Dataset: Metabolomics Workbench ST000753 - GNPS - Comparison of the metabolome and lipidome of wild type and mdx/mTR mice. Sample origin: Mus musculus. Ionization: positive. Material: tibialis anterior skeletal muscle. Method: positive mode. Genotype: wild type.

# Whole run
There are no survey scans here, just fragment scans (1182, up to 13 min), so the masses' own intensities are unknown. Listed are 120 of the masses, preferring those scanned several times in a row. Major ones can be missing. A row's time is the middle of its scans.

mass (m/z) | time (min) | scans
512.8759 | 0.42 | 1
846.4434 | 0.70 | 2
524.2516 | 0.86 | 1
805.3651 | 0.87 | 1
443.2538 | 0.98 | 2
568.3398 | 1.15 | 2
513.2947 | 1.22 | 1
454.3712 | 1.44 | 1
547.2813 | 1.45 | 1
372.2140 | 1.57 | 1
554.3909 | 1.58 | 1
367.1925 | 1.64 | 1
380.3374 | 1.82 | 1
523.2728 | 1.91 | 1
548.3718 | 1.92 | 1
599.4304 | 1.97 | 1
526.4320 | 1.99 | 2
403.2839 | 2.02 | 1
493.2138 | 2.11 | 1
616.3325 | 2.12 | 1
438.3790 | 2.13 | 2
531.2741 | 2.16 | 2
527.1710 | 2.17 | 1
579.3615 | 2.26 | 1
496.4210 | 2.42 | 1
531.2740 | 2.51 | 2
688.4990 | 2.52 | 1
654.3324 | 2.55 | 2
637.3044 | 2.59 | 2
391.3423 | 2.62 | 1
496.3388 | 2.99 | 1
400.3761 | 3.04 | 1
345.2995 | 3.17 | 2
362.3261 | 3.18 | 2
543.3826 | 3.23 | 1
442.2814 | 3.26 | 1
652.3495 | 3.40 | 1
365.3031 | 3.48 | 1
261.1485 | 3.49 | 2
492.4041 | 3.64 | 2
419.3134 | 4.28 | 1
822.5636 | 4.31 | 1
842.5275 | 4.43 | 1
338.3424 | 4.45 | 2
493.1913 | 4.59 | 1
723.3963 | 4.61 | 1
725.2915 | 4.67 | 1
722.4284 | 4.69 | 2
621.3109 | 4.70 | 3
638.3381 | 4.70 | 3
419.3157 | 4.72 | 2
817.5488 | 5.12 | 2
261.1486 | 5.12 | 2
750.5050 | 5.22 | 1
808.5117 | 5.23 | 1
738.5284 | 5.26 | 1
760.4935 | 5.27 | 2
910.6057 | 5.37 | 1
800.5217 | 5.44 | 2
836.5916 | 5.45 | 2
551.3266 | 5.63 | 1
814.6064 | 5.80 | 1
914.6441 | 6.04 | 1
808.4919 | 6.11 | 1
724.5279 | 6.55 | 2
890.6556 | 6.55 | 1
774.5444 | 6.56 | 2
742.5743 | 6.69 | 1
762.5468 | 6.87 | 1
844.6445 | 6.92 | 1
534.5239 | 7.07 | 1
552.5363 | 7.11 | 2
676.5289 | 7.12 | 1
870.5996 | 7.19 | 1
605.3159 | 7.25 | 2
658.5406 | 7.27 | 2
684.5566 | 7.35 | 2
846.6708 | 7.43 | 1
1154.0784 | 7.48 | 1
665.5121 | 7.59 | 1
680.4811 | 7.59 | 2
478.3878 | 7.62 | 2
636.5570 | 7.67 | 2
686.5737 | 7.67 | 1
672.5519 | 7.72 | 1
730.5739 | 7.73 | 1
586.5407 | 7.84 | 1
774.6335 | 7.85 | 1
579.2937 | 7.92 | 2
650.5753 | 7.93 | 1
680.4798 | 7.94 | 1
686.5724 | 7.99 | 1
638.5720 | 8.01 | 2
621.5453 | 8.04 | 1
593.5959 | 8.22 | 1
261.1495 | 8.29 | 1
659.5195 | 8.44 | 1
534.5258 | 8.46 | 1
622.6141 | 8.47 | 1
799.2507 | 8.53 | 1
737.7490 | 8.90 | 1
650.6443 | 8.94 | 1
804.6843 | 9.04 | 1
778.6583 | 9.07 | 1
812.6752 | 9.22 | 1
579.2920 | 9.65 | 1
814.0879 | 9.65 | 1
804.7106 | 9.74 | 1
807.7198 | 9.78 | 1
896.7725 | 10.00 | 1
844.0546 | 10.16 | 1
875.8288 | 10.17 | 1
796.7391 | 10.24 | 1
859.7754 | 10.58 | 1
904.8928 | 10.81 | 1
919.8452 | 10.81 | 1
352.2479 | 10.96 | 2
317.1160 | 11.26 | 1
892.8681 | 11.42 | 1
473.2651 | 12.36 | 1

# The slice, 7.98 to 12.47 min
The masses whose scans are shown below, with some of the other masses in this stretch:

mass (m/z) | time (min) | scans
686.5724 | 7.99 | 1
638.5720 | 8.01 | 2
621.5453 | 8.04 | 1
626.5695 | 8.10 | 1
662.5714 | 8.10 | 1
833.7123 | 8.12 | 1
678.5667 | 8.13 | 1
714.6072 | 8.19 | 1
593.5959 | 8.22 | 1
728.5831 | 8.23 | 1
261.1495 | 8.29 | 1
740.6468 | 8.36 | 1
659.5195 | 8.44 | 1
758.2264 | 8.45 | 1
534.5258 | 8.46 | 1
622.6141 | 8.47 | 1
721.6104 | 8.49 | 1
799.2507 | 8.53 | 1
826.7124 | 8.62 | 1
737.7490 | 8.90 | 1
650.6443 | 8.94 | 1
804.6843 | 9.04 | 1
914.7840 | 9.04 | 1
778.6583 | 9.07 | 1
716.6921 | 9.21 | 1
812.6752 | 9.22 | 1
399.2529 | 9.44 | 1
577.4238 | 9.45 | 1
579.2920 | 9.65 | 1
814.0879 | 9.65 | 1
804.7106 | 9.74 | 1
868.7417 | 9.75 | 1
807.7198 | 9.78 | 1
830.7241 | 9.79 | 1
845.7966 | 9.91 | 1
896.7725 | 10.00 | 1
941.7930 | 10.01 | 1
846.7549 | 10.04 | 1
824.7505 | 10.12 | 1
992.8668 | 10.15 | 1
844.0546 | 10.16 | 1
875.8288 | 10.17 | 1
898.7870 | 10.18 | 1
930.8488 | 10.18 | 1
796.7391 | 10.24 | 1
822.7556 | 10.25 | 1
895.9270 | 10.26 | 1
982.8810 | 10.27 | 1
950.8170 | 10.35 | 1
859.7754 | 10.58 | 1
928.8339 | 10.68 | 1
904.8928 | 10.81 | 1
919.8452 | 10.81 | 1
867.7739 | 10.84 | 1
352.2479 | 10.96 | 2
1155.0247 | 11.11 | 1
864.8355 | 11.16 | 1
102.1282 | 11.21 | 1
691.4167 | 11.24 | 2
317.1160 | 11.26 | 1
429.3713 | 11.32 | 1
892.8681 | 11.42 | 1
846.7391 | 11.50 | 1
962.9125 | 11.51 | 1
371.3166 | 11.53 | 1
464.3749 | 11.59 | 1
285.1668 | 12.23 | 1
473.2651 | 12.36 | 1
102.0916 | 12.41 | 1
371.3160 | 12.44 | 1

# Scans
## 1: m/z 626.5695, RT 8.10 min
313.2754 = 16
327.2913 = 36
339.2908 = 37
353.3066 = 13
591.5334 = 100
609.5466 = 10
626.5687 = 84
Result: Ion formula C38H76NO5+; adduct and structure open. Class: Glycerolipids.
Peak assignments: 313.2754 C19H37O3+; 339.2908 C21H39O3+; 353.3066 C22H41O3+; 591.5334 C38H71O4+; 609.5466 C38H73O5+; 626.5687 C38H76NO5+ (precursor)

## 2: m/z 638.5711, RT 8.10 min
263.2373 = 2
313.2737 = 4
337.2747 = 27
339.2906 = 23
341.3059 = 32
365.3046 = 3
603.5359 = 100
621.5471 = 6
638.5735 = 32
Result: Lipid: DG 36:2 (C39H72O5, [M+NH4]+).
Peak assignments: 313.2737 C19H37O3+; 337.2747 C21H37O3+; 339.2906 C21H39O3+; 341.3059 C21H41O3+; 603.5359 C39H71O4+; 621.5471 C39H73O5+; 638.5735 C39H76NO5+ (precursor)

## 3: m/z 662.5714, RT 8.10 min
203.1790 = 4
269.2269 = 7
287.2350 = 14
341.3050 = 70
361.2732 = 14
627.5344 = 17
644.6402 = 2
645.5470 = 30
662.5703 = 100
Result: DG 18:0_20:4, C41H72O5, [M+NH4]+; diacylglycerol by its class-specific fragments.
Peak assignments: 203.1790 C15H23+; 269.2269 C20H29+; 341.3050 C21H41O3+; 361.2732 C23H37O3+; 627.5344 C41H71O4+; 645.5470 C41H73O5+; 662.5703 C41H76NO5+ (precursor)

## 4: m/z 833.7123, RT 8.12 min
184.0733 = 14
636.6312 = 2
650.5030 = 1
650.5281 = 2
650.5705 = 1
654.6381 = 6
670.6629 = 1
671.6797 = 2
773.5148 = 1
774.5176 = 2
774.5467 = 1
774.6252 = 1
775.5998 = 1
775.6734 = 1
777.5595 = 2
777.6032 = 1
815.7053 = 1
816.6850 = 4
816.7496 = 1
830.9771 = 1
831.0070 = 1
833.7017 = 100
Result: Likely the lipid PC O-39:1 (C47H94NO7P, [M+NH4]+).
Peak assignments: 184.0733 C5H15NO4P+; 654.6381 C41H84NO4+; 816.6850 C47H95NO7P+; 833.7017 C47H98N2O7P+ (precursor)

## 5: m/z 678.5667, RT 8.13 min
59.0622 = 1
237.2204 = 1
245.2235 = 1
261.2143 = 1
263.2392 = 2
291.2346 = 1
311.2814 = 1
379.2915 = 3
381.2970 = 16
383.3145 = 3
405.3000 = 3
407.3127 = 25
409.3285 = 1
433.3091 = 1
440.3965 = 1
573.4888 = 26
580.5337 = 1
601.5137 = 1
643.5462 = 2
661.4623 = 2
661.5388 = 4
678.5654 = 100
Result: Ion formula C41H76NO6+; adduct and structure open. This scan alone may not settle the call.

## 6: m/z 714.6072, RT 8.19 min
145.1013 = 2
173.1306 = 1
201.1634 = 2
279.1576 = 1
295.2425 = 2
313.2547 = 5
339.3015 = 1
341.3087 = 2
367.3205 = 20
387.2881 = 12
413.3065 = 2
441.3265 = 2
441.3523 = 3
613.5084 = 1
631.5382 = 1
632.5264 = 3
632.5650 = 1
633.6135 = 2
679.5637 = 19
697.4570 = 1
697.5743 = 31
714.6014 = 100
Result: DG 20:1_22:5, C45H76O5, [M+NH4]+; diacylglycerol by its class-specific fragments.
Peak assignments: 145.1013 C11H13+; 201.1634 C15H21+; 279.1576 C16H23O4+; 295.2425 C22H31+; 367.3205 C23H43O3+; 387.2881 C25H39O3+; 413.3065 C27H41O3+; 632.5264 C39H70NO5+; 679.5637 C45H75O4+; 697.5743 C45H77O5+; 714.6014 C45H80NO5+ (precursor)

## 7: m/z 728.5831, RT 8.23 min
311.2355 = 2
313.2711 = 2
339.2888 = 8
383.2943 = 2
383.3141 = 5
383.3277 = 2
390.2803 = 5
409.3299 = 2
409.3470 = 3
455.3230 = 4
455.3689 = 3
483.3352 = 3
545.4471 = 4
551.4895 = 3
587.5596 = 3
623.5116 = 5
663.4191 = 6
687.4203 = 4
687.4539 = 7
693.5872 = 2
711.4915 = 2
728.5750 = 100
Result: No confident formula. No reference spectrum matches.

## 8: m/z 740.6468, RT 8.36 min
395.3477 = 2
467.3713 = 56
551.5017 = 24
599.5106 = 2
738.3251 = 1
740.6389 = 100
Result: Best ion formula, uncertain: C44H86NO7+.
Peak assignments: 467.3713 C28H51O5+; 551.5017 C35H67O4+; 740.6389 C44H86NO7+ (precursor)

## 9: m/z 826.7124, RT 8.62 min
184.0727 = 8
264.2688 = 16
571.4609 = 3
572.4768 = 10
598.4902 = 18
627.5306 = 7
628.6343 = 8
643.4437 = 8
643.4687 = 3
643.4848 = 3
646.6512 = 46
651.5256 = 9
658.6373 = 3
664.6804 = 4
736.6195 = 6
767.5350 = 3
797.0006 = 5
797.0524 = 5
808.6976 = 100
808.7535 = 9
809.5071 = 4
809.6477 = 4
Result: Ion C49H96NO8+, likely [M+H]+ of C49H95NO8; structure open. Class: Sphingolipids.
Peak assignments: 264.2688 C18H34N+; 646.6512 C43H84NO2+; 808.6976 C49H94NO7+

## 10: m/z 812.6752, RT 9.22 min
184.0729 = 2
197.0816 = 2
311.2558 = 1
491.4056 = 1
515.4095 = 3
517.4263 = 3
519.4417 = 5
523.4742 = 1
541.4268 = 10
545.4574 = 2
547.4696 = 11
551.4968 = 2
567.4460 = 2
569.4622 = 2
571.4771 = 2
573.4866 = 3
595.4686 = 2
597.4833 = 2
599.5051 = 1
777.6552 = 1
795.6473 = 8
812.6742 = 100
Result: Level 3: TG 48:6 | C51H86O6 | [M+NH4]+.
Peak assignments: 197.0816 C10H13O4+; 515.4095 C33H55O4+; 517.4263 C33H57O4+; 519.4417 C33H59O4+; 541.4268 C35H57O4+; 545.4574 C35H61O4+; 547.4696 C35H63O4+; 567.4460 C33H61NO6+•; 573.4866 C37H65O4+; 595.4686 C39H63O4+; 599.5051 C39H67O4+; 795.6473 C51H87O6+; 812.6742 C51H90NO6+ (precursor)

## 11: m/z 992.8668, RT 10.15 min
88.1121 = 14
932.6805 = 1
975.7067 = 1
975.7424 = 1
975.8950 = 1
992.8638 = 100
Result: Best ion formula, uncertain: C64H114NO6+.
Peak assignments: 88.1121 C5H14N+; 992.8638 C64H114NO6+ (precursor)

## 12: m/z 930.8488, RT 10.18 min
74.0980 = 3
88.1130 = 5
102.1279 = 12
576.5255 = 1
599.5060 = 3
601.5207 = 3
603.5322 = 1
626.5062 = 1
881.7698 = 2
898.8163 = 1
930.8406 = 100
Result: Low-mass fragments fit 102.1279 C6H16N+, 88.1130 C5H14N+. No confident formula. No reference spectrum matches.

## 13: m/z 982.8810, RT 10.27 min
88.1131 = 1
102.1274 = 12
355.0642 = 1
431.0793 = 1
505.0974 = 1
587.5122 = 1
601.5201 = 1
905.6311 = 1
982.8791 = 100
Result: Best ion formula, uncertain: C63H116NO6+. This scan alone may not settle the call.
Peak assignments: 601.5201 C39H69O4+; 982.8791 C63H116NO6+ (precursor)

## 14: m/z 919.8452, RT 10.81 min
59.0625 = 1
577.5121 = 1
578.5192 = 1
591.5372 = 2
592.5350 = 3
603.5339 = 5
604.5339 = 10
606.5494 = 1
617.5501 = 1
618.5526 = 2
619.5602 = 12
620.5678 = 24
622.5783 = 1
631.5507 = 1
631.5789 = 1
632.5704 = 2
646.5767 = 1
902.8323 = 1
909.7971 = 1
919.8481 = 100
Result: Ion formula C57H111N2O6+; adduct and structure open. Another ion of the same compound would help confirm this.

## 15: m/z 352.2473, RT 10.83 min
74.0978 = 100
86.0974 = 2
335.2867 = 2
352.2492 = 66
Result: Ion formula C20H34NO4+; adduct and structure open. This scan alone may not settle the call.

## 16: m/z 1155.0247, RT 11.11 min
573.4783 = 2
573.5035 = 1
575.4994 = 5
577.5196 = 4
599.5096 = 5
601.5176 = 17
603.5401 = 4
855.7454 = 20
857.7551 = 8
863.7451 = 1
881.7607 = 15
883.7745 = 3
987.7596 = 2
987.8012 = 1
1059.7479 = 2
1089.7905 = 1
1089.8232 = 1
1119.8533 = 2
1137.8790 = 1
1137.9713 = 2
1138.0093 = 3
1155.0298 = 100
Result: Ion C73H136NO8+, likely [M+NH4]+ of C73H132O8; structure open. Class: Glycerolipids.
Peak assignments: 855.7454 C55H99O6+; 857.7551 C55H101O6+; 881.7607 C57H101O6+; 883.7745 C57H103O6+; 1155.0298 C73H136NO8+ (precursor)
Possible structures for C73H132O8 [M+NH4]+ (probability): CCCCCC=CCC=CCCCCCCCC(=O)OCC(COC(=O)CCCCCCCC=CCC=CCCCCC)OC(=O)CCCCCCCC(CCCCCCCCC)OC(=O)CCCCCCCCCCCCCCC 22%; CCCCCC=CCC=CCCCCCCCC(=O)OCC(COC(=O)CCCCCCCC=CCC=CCCCCC)OC(=O)CCCCCC(CCCCCCCCCCC)OC(=O)CCCCCCCCCCCCCCC 18%; CCCCCC=CCC=CCCCCCCCC(=O)OCC(COC(=O)CCCCCCCC=CCC=CCCCCC)OC(=O)CCCC(CCCCCCCCCCCCC)OC(=O)CCCCCCCCCCCCCCC 13%; something else 47%

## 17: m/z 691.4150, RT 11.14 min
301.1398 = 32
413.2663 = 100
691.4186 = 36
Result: Best ion formula, uncertain: C40H60NaO8+. This scan alone may not settle the call.
Peak assignments: 301.1398 C16H22NaO4+; 691.4186 C40H60NaO8+ (precursor)

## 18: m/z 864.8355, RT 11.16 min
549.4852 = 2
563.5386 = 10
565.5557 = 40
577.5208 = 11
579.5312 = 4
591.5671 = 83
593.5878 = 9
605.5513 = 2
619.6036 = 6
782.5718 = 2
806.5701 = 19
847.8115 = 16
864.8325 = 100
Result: Ion formula C55H110NO5+; adduct and structure open. This scan alone may not settle the call.

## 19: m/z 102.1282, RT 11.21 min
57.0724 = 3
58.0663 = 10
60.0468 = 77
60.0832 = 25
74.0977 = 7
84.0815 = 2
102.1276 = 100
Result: Best ion formula, uncertain: C6H16N+.

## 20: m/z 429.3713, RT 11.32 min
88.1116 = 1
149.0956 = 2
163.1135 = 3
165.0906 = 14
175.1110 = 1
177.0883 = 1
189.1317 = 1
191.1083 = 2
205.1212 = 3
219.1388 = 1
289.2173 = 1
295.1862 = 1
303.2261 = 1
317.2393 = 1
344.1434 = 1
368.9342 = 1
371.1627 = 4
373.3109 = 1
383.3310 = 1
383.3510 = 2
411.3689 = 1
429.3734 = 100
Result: Ion formula C29H49O2+; adduct and structure open. This scan alone may not settle the call.
Peak assignments: 149.0956 C10H13O+; 165.0906 C10H13O2+; 175.1110 C12H15O+; 205.1212 C13H17O2+; 219.1388 C14H19O2+; 289.2173 C19H29O2+; 373.3109 C25H41O2+; 383.3310 C27H43O+; 429.3734 C29H49O2+ (precursor)

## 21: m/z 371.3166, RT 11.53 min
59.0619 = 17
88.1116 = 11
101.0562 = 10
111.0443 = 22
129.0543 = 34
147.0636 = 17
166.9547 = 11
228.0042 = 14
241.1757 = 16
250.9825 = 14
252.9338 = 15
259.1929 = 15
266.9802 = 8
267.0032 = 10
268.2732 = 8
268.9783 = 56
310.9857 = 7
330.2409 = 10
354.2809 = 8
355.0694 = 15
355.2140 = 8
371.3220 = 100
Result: Best ion formula, uncertain: C22H43O4+.

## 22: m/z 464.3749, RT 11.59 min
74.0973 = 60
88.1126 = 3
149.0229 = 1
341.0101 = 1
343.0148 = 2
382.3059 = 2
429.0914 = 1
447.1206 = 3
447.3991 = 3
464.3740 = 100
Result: Best ion formula, uncertain: C28H50NO4+. Class: Steroids and steroid derivatives.
Peak assignments: 74.0973 C4H12N+; 88.1126 C5H14N+; 464.3740 C28H50NO4+ (precursor)

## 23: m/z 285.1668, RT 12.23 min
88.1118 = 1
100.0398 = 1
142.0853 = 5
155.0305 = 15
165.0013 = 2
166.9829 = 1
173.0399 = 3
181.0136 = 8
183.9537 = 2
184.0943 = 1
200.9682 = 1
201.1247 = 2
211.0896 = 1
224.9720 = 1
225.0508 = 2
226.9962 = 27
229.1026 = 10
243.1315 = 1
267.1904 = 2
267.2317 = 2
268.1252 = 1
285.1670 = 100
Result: Mass differences fit C4H8 to 229.1026. Low-mass fragments fit 88.1118 C5H14N+. No confident formula. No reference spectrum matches.

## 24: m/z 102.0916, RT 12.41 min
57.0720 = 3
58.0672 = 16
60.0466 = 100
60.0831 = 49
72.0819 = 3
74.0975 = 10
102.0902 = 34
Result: Best ion formula, uncertain: C5H12NO+.

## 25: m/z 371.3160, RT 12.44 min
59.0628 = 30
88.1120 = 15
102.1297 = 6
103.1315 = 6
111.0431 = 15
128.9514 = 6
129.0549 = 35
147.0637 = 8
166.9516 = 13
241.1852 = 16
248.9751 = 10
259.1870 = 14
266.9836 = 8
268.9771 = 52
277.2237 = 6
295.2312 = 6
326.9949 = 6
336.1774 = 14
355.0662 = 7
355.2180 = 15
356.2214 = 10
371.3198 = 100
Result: Low-mass fragments fit 129.0549 C6H9O3+, 88.1120 C5H14N+. No confident formula. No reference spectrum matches.

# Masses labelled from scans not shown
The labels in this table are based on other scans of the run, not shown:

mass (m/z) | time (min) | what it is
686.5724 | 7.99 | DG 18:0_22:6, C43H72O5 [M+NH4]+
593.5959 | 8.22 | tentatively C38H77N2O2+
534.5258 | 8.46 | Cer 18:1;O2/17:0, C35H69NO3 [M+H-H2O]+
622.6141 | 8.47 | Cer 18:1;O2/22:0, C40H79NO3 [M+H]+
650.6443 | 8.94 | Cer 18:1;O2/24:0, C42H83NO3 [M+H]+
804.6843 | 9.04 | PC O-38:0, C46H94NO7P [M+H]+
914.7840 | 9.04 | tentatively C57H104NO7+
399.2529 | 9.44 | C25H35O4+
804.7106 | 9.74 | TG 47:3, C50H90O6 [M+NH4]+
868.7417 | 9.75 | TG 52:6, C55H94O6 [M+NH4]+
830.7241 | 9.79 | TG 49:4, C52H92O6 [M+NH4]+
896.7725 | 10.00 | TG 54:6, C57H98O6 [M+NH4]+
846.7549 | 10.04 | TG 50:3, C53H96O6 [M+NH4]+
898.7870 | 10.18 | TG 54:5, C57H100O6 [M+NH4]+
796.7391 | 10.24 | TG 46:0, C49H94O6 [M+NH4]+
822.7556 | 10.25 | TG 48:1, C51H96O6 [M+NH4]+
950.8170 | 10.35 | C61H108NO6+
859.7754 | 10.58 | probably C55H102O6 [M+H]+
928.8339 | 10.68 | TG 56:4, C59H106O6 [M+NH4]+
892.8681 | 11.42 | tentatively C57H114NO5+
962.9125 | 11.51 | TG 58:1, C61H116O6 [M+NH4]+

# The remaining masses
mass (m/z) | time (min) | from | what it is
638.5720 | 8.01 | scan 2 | DG 36:2, C39H72O5 [M+NH4]+
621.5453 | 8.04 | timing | probably [M+H]+ of the molecule that gives 638.5720 (DG 36:2)
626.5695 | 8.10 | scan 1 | C38H76NO5+
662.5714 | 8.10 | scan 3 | DG 18:0_20:4, C41H72O5 [M+NH4]+
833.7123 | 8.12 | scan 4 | likely PC O-39:1, C47H94NO7P [M+NH4]+
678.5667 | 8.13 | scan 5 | probably C41H76NO6+
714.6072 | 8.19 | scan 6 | DG 20:1_22:5, C45H76O5 [M+NH4]+
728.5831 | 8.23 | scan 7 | unassigned
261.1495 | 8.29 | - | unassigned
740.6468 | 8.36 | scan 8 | tentatively C44H86NO7+
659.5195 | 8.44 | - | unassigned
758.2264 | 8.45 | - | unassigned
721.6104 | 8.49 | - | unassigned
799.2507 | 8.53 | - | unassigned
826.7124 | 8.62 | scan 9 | probably C49H95NO8 [M+H]+
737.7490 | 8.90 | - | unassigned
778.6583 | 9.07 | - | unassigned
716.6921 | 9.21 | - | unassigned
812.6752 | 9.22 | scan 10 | TG 48:6, C51H86O6 [M+NH4]+
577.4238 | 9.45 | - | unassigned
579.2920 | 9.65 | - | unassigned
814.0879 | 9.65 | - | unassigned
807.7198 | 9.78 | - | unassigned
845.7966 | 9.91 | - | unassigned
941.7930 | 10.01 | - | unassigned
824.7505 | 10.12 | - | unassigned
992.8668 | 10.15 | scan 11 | tentatively C64H114NO6+
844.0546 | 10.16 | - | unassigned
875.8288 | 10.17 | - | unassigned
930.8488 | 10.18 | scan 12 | unassigned
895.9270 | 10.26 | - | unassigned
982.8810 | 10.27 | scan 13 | tentatively C63H116NO6+
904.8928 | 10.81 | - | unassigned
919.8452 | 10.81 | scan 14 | probably C57H111N2O6+
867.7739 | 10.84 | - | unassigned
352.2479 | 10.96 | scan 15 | probably C20H34NO4+
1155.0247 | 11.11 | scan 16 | probably C73H132O8 [M+NH4]+
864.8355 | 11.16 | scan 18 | probably C55H110NO5+
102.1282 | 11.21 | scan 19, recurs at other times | tentatively C6H16N+ (perhaps background, or a peak's tail)
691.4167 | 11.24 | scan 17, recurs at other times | tentatively C40H60NaO8+ (perhaps background, or a peak's tail)
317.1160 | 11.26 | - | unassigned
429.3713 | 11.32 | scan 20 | probably C29H49O2+
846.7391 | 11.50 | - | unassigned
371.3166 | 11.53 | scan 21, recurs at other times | tentatively C22H43O4+ (perhaps background, or a peak's tail)
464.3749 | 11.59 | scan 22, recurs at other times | tentatively C28H50NO4+ (perhaps background, or a peak's tail)
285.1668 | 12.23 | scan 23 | unassigned
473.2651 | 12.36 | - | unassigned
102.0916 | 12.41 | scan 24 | tentatively C5H12NO+
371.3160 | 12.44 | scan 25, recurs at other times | unassigned (perhaps background, or a peak's tail)

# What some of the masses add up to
- At 8.01 min, 2 masses probably come from one molecule, DG 36:2 (C39H72O5): 638.5720 [M+NH4]+ and 621.5453 [M+H]+.